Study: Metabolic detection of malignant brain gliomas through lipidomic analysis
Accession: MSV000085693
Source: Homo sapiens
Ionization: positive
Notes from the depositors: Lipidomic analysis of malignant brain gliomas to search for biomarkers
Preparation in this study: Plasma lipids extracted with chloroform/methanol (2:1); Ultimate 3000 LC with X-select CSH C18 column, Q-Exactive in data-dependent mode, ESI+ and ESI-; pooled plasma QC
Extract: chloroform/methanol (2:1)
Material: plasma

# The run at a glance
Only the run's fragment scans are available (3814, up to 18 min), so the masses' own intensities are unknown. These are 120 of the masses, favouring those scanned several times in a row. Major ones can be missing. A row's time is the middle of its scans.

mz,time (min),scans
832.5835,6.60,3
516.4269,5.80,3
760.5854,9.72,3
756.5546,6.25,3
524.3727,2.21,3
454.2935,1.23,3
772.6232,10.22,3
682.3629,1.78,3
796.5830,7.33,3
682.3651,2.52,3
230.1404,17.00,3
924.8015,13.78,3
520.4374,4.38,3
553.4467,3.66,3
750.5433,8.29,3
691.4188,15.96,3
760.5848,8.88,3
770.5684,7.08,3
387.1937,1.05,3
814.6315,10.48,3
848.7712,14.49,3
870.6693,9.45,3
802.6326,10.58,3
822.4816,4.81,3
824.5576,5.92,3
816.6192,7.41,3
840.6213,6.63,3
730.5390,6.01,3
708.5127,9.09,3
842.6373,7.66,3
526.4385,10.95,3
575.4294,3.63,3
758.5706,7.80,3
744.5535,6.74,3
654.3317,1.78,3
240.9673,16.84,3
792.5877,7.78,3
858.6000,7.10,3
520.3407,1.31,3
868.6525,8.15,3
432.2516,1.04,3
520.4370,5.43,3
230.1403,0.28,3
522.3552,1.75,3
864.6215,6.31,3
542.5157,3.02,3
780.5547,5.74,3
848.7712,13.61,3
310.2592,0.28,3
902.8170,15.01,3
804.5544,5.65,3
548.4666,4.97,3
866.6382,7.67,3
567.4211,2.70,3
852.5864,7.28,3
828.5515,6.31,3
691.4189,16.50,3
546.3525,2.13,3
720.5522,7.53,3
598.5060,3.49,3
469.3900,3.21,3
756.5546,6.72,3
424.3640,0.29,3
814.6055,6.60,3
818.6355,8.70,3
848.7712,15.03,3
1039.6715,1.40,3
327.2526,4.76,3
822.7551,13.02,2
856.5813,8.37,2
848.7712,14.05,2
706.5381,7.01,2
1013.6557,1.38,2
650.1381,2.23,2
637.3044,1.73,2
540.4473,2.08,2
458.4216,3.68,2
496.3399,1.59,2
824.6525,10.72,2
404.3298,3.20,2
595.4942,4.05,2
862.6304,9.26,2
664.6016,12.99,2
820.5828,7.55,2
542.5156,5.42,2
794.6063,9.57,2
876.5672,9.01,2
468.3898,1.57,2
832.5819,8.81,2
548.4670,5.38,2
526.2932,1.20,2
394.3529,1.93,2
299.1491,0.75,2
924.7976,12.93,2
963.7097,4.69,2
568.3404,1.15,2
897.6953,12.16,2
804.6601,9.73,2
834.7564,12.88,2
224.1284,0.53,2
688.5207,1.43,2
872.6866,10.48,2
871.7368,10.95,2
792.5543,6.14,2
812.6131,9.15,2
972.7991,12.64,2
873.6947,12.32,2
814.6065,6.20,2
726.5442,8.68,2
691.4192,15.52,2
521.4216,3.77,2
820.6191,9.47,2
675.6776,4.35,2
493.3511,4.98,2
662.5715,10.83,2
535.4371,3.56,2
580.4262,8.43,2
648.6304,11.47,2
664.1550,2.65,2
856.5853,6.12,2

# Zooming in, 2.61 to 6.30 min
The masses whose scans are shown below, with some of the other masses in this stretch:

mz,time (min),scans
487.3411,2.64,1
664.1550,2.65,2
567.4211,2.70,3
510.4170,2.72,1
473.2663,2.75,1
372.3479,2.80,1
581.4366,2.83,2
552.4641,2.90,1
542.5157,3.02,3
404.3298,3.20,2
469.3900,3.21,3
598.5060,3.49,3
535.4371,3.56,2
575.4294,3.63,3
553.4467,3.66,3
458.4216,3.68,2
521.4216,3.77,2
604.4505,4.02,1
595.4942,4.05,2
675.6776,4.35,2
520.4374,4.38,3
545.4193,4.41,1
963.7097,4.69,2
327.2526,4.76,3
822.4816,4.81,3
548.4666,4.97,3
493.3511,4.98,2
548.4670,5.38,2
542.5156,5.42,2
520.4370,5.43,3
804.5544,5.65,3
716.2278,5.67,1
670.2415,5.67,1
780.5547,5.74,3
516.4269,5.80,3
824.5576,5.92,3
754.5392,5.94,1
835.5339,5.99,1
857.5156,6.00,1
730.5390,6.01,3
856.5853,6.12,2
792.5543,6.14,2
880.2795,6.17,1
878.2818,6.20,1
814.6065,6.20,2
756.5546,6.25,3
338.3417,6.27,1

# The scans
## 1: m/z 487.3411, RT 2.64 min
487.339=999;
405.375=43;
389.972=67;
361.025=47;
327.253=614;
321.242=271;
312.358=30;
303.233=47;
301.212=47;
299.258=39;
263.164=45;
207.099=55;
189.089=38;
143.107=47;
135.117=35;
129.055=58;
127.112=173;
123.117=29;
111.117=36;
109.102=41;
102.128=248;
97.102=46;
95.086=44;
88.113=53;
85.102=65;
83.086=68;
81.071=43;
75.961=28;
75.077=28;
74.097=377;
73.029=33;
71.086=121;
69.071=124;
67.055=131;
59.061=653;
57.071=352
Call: Low-mass fragments fit 135.117 C10H15+, 111.117 C8H15+, 109.102 C8H13+, 102.128 C6H16N+, 97.102 C7H13+, 95.086 C7H11+, 88.113 C5H14N+, 85.102 C6H13+, 83.086 C6H11+, 81.071 C6H9+, 74.097 C4H12N+, 71.086 C5H11+, 69.071 C5H9+, 67.055 C5H7+, 59.061 C2H7N2+, 57.071 C4H9+. Formula: undetermined. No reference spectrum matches.

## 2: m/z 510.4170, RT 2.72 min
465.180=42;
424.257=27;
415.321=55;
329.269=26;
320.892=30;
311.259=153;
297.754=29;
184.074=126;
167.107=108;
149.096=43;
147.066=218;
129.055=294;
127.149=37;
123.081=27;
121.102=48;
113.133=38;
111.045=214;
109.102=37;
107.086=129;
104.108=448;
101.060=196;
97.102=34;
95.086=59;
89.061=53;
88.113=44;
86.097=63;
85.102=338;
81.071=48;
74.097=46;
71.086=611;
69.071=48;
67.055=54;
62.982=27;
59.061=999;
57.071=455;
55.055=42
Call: Best ion formula, uncertain: C30H56NO5+. This ion alone may not settle the call. (p = 0.76).
Peaks:
  55.055 = C4H7+
  57.071 = C4H9+
  67.055 = C5H7+
  69.071 = C5H9+
  71.086 = C5H11+
  74.097 = C4H12N+
  81.071 = C6H9+
  85.102 = C6H13+
  86.097 = C5H12N+
  88.113 = C5H14N+
  95.086 = C7H11+
  101.060 = C5H9O2+
  104.108 = C5H14NO+
  107.086 = C8H11+
  111.045 = C6H7O2+
  121.102 = C9H13+
  129.055 = C6H9O3+
  147.066 = C6H11O4+
  149.096 = C10H13O+
  167.107 = C10H15O2+
  311.259 = C19H35O3+ (loss of C11H21NO2)
  415.321 = C27H43O3+

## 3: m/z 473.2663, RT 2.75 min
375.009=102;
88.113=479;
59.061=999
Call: Low-mass fragments fit 88.113 C5H14N+, 59.061 C2H7N2+. Candidate ion formulas, none certain: C26H37N2O6+ 0.10. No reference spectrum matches.

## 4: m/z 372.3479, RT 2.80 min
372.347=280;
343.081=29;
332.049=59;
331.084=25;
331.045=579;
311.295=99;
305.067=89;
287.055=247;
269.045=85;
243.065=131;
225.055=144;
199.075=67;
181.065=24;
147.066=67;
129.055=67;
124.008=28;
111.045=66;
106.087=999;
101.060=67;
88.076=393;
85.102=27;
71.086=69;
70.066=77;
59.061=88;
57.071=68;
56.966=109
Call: Tentatively N,N-bis(2-hydroxyethyl)octadecanamide, CCCCCCCCCCCCCCCCCC(=O)N(CCO)CCO or a related isomer (C22H45NO3, [M+H]+). (p = 0.67). Class: Fatty Acyls.
Peaks:
  57.071 = C4H9+
  70.066 = C4H8N+
  71.086 = C5H11+
  88.076 = C4H10NO+
  101.060 = C5H9O2+
  106.087 = C4H12NO2+
  111.045 = C6H7O2+
  129.055 = C6H9O3+
  311.295 = C20H39O2+ (loss of C2H7NO)
  372.347 = C22H46NO3+ (precursor)

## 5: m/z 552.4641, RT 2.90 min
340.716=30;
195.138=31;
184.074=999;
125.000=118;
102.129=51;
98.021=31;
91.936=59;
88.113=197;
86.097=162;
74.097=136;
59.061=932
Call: Low-mass fragments fit 102.129 C6H16N+, 88.113 C5H14N+, 86.097 C5H12N+, 74.097 C4H12N+, 59.061 C2H7N2+. Formula: undetermined. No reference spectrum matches.

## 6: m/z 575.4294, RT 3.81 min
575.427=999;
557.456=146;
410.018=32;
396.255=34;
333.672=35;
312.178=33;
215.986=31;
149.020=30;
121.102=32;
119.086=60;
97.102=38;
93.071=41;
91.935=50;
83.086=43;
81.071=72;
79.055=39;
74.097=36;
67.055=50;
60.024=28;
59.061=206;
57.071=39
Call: Low-mass fragments fit 121.102 C9H13+, 119.086 C9H11+, 97.102 C7H13+, 93.071 C7H9+, 83.086 C6H11+, 81.071 C6H9+, 79.055 C6H7+, 74.097 C4H12N+, 67.055 C5H7+, 59.061 C2H7N2+, 57.071 C4H9+. Formula: undetermined. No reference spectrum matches.

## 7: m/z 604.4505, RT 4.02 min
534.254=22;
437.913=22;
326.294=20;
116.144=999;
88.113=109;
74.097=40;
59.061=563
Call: Low-mass fragments fit 116.144 C7H18N+, 88.113 C5H14N+, 59.061 C2H7N2+. Formula: undetermined. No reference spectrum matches.

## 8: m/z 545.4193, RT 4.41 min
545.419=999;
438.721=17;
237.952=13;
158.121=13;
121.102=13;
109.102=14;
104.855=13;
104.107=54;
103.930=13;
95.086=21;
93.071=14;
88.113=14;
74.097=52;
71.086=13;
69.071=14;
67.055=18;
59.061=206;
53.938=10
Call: Low-mass fragments fit 121.102 C9H13+, 109.102 C8H13+, 104.107 C5H14NO+, 95.086 C7H11+, 93.071 C7H9+, 88.113 C5H14N+, 74.097 C4H12N+, 71.086 C5H11+, 69.071 C5H9+, 67.055 C5H7+, 59.061 C2H7N2+. Commonly read as 104.107 (choline), though other structures fit. Formula: undetermined. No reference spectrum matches.

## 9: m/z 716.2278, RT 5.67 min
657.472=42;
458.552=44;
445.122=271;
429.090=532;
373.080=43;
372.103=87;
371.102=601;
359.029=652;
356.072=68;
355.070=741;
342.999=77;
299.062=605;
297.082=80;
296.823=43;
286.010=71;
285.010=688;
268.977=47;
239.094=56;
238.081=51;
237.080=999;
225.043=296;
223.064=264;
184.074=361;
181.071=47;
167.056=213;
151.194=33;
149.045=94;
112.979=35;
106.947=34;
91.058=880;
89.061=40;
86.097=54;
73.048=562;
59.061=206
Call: Reads as siloxane background ion. (p = 0.95)

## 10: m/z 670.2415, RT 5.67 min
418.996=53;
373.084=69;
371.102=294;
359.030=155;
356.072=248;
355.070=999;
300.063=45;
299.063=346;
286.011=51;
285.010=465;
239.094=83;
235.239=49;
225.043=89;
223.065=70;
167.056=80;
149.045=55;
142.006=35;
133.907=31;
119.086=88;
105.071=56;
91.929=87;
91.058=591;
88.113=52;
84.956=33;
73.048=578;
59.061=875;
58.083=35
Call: Reads as siloxane background ion. (p = 0.95)

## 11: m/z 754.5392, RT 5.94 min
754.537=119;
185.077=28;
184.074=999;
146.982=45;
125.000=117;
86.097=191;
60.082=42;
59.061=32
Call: A weak lead: PC 34:4, C42H76NO8P, [M+H]+. (p = 0.67).
Peaks:
  60.082 = C3H10N+
  86.097 = C5H12N+
  125.000 = C2H6O4P+
  184.074 = C5H15NO4P+
  754.537 = C42H77NO8P+ (precursor)

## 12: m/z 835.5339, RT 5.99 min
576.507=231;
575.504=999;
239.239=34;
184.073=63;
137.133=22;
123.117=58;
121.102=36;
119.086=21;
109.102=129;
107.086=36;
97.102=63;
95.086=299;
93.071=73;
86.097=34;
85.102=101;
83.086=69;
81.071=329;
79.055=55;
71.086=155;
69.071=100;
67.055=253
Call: [M+H]+ of PI 34:2, C43H79O13P. (p = 0.96).
Peaks:
  67.055 = C5H7+
  69.071 = C5H9+
  71.086 = C5H11+
  79.055 = C6H7+
  81.071 = C6H9+
  83.086 = C6H11+
  85.102 = C6H13+
  93.071 = C7H9+
  95.086 = C7H11+
  97.102 = C7H13+
  109.102 = C8H13+
  123.117 = C9H15+
  575.504 = C37H67O4+

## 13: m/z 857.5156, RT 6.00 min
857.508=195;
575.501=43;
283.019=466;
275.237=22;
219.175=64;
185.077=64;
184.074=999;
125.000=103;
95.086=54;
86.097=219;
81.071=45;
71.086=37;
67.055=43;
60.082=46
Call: Comes out with scan 12, and together they fit one molecule, C43H79O13P, as [M+H]+ there and [M+Na]+ here. From this scan alone: Low-mass fragments fit 95.086 C7H11+, 86.097 C5H12N+. Formula: undetermined. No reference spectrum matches.

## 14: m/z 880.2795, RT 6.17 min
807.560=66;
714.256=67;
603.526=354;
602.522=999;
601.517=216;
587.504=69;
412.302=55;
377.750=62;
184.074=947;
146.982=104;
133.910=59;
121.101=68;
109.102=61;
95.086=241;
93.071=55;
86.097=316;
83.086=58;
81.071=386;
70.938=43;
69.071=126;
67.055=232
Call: Low-mass fragments fit 121.101 C9H13+, 109.102 C8H13+, 95.086 C7H11+, 93.071 C7H9+, 86.097 C5H12N+, 83.086 C6H11+, 81.071 C6H9+, 69.071 C5H9+, 67.055 C5H7+. Formula: undetermined. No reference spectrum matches.

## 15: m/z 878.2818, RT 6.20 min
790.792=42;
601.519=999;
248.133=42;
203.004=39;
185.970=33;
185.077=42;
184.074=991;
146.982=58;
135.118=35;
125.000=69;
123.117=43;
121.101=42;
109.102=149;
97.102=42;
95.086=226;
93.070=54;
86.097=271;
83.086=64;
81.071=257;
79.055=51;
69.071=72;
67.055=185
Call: Low-mass fragments fit 109.102 C8H13+, 95.086 C7H11+, 93.070 C7H9+, 86.097 C5H12N+, 83.086 C6H11+, 81.071 C6H9+, 79.055 C6H7+, 69.071 C5H9+, 67.055 C5H7+. Formula: undetermined. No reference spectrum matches.

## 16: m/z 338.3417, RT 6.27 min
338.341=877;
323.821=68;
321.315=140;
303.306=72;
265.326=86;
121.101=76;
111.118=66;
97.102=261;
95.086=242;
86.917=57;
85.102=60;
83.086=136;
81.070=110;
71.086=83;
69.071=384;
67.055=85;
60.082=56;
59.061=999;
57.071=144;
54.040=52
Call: The ion is C22H44NO+. (p = 0.97).
Peaks:
  57.071 = C4H9+
  60.082 = C3H10N+
  67.055 = C5H7+
  69.071 = C5H9+
  71.086 = C5H11+
  81.070 = C6H9+
  83.086 = C6H11+
  85.102 = C6H13+
  95.086 = C7H11+
  97.102 = C7H13+
  111.118 = C8H15+
  121.101 = C9H13+
  303.306 = C22H39+ (loss of H2O + NH3)
  321.315 = C22H41O+ (loss of NH3)
  338.341 = C22H44NO+ (precursor)

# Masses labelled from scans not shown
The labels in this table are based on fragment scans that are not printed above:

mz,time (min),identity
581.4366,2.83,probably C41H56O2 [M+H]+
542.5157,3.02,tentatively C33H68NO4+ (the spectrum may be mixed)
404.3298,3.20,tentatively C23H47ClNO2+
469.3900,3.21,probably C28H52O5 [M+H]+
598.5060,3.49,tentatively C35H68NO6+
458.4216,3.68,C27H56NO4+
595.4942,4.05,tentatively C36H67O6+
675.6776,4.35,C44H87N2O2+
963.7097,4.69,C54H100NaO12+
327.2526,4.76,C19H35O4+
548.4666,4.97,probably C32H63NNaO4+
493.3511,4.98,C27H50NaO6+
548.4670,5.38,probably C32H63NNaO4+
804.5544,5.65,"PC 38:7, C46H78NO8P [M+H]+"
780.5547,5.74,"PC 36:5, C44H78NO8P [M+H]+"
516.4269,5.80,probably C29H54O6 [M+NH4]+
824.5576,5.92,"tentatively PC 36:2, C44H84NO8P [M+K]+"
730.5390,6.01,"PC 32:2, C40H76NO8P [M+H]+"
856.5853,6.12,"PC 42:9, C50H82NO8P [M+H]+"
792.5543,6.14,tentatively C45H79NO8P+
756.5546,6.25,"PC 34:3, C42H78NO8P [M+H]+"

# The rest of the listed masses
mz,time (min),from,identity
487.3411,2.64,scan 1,unknown
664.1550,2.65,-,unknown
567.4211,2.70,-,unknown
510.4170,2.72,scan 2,tentatively C30H56NO5+
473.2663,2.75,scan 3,unknown
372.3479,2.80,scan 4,"tentatively N,N-bis(2-hydroxyethyl)octadecanamide or an isomer, C22H45NO3 [M+H]+, usually a lab contaminant"
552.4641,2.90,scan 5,unknown
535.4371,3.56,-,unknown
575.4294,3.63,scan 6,unknown
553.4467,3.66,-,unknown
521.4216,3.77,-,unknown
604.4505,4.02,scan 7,unknown
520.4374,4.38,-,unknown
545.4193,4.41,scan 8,unknown
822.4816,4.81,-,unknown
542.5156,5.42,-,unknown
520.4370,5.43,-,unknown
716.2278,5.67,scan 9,probably a siloxane background ion
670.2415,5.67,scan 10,probably a siloxane background ion
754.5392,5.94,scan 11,"tentatively PC 34:4, C42H76NO8P [M+H]+"
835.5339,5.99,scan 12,"PI 34:2, C43H79O13P [M+H]+"
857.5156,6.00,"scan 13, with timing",probably [M+Na]+ of the molecule that gives 835.5339 (PI 34:2)
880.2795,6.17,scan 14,unknown
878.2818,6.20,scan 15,unknown
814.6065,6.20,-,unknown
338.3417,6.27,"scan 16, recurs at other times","C22H44NO+ (perhaps background, or a peak's tail)"

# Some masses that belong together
- At 5.99 min, 2 masses probably come from one molecule, PI 34:2 (C43H79O13P): 835.5339 [M+H]+ and 857.5156 [M+Na]+.